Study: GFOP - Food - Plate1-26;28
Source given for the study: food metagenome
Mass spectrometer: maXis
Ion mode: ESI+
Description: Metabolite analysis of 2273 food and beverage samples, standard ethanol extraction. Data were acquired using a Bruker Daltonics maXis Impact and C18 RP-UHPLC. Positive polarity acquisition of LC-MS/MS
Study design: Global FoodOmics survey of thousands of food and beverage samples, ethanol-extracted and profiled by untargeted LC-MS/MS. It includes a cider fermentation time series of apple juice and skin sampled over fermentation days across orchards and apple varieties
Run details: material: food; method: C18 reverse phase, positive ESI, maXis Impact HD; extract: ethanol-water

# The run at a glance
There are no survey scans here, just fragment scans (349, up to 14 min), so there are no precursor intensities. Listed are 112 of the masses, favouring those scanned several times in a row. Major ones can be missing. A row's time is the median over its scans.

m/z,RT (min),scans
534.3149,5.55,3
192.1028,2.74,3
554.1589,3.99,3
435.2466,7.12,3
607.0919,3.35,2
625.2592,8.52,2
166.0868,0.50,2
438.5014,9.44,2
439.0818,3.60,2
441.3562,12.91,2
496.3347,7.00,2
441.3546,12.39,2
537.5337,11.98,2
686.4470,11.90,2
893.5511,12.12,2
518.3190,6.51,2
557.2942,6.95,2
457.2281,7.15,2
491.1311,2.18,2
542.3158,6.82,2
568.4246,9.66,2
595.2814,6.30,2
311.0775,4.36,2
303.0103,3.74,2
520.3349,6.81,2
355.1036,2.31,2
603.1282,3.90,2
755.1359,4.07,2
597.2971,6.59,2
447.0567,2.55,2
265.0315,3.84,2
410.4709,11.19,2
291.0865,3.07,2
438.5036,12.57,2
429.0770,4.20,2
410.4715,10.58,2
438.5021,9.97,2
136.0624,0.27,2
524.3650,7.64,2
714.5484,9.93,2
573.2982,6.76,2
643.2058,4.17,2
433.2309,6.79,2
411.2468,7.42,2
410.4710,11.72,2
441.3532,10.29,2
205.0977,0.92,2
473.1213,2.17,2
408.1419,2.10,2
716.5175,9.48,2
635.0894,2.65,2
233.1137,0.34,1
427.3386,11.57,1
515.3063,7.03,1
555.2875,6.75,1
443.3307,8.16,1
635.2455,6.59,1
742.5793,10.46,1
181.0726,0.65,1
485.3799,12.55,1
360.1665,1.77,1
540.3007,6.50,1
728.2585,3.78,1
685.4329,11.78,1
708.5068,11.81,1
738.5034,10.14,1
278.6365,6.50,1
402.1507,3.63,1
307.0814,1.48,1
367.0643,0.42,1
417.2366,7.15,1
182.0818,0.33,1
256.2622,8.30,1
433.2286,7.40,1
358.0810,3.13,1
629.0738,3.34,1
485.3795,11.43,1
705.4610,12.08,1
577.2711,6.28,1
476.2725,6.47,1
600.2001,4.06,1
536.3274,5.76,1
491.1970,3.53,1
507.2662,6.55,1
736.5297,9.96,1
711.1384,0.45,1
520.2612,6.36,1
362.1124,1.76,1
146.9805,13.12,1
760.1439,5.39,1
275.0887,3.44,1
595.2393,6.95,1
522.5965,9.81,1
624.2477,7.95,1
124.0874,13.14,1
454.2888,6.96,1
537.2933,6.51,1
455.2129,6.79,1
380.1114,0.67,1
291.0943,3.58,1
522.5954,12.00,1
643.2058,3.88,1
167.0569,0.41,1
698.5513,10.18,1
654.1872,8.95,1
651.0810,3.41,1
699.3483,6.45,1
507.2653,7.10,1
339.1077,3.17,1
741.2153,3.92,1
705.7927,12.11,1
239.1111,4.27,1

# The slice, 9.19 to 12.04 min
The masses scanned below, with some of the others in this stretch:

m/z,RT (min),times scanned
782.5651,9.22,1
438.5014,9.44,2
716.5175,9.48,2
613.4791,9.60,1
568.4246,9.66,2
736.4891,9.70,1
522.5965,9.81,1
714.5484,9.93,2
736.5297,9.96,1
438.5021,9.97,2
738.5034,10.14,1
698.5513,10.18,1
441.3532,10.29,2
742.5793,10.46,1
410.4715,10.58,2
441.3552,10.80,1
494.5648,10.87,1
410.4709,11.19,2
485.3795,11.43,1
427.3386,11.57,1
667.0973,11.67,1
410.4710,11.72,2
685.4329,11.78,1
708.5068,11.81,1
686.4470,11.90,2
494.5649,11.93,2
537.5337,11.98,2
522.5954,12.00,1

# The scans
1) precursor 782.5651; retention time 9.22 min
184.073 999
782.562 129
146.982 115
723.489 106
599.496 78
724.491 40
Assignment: Best ion formula, uncertain: C42H82NNaO8P+. Class: Glycerophospholipids.
Peak assignments: m/z 146.982 C2H5NaO4P+; m/z 723.489 C39H73NaO8P+; m/z 782.562 C42H82NNaO8P+ (precursor)

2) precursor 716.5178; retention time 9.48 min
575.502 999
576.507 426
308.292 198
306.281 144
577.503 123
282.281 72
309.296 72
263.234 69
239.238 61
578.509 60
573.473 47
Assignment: Best ion formula, uncertain: C39H75NO8P+. This scan alone may not settle the call.
Peak assignments: m/z 239.238 C16H31O+; m/z 282.281 C18H36NO+; m/z 306.281 C20H36NO+; m/z 308.292 C20H38NO+; m/z 575.502 C37H67O4+

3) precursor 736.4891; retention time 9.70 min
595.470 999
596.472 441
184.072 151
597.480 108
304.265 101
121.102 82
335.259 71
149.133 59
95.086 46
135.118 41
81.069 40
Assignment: Composition C41H71NO8P+; not identified further.

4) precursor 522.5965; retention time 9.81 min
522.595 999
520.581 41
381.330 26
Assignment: Best ion formula, uncertain: C36H76N+.

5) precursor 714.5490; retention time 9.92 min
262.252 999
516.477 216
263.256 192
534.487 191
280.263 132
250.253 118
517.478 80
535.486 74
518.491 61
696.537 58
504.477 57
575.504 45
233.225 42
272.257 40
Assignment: A weak lead: HexCer 34:2;O3, C40H75NO9, [M+H]+.
Peak assignments: m/z 233.225 C17H29+; m/z 250.253 C17H32N+; m/z 262.252 C18H32N+; m/z 272.257 C16H34NO2+; m/z 280.263 C18H34NO+; m/z 504.477 C33H62NO2+; m/z 516.477 C34H62NO2+; m/z 518.491 C34H64NO2+; m/z 534.487 C34H64NO3+; m/z 535.486 C38H63O+; m/z 575.504 C37H67O4+; m/z 696.537 C40H74NO8+

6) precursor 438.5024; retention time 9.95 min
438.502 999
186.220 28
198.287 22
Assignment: Best ion formula, uncertain: C30H64N+. Class: Organonitrogen compounds. This scan alone may not settle the call.
Peak assignments: m/z 186.220 C12H28N+; m/z 438.502 C30H64N+ (precursor)
Structure candidates for C30H64N [M]+, most likely first: Dimethyl-ditetradecylammonium, CCCCCCCCCCCCCC[N+](C)(C)CCCCCCCCCCCCCC, p=24%; none of these, p=76%

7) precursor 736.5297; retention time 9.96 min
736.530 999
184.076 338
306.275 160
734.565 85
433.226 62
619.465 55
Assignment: Appears at about the same time as scan 5, and together they fit one molecule, C40H75NO9, as [M+H]+ there and [M+Na]+ here. Without that clue: Best ion formula, uncertain: C42H75NO7P+. This scan alone may not settle the call.

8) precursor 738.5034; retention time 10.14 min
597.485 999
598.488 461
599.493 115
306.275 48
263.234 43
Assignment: Composition C41H73NO8P+; not identified further.

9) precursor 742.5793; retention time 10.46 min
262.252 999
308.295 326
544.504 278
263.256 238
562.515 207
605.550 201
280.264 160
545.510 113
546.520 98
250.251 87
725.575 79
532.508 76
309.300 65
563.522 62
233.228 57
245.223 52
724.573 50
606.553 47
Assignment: A weak lead: HexCer 36:2;O3, C42H79NO9, [M+H]+.
Peak assignments: m/z 233.228 C17H29+; m/z 250.251 C17H32N+; m/z 262.252 C18H32N+; m/z 280.264 C18H34NO+; m/z 308.295 C20H38NO+; m/z 532.508 C35H66NO2+; m/z 544.504 C36H66NO2+; m/z 546.520 C36H68NO2+; m/z 562.515 C36H68NO3+; m/z 563.522 C40H67O+; m/z 605.550 C39H73O4+; m/z 724.573 C42H78NO8+

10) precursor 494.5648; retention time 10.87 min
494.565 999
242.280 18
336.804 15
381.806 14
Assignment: Best ion formula, uncertain: C34H72N+.

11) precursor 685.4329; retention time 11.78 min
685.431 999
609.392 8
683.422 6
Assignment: Best ion formula, uncertain: C42H63NaO4P+. This ion alone may not settle the call.

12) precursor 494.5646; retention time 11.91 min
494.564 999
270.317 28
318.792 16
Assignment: Composition C34H72N+; not identified further. Class: Organonitrogen compounds. This scan alone may not settle the call.
Peak assignments: m/z 270.317 C18H40N+; m/z 494.564 C34H72N+ (precursor)

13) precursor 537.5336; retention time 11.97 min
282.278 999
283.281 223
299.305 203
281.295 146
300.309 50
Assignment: Tentatively N-[2-(hexadecanoylamino)ethyl]hexadecanamide, CCCCCCCCCCCCCCCC(=O)NCCNC(=O)CCCCCCCCCCCCCCC or a related isomer (C34H68N2O2, [M+H]+).
Peak assignments: m/z 281.295 C18H37N2+; m/z 282.278 C18H36NO+; m/z 299.305 C18H39N2O+

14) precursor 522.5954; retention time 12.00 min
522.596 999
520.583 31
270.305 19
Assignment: Composition C36H76N+; not identified further. This scan alone may not settle the call.

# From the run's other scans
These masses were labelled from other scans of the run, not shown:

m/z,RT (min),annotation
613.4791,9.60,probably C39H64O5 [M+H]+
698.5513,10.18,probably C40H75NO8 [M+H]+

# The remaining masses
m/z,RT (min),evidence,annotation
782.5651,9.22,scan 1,tentatively C42H82NNaO8P+
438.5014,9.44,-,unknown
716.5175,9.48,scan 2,tentatively C39H75NO8P+
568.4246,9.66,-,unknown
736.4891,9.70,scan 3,probably C41H71NO8P+
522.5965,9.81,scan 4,tentatively C36H76N+
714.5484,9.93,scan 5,"tentatively HexCer 34:2;O3, C40H75NO9 [M+H]+"
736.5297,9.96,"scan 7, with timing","tentatively C42H75NO7P+, though it may just be [M+Na]+ of the molecule that gives 714.5484 (tentatively HexCer 34:2;O3)"
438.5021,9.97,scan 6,tentatively C30H64N+
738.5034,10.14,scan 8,probably C41H73NO8P+
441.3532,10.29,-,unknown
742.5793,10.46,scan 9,"tentatively HexCer 36:2;O3, C42H79NO9 [M+H]+"
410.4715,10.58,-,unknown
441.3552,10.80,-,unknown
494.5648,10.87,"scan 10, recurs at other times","tentatively C34H72N+ (perhaps background, or a peak's tail)"
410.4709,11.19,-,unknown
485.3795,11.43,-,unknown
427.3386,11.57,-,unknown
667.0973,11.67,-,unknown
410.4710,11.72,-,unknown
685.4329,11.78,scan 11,tentatively C42H63NaO4P+
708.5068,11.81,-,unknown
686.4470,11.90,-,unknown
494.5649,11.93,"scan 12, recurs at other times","probably C34H72N+ (perhaps background, or a peak's tail)"
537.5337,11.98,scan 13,"tentatively N-[2-(hexadecanoylamino)ethyl]hexadecanamide or an isomer, C34H68N2O2 [M+H]+, usually a lab contaminant"
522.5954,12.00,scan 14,probably C36H76N+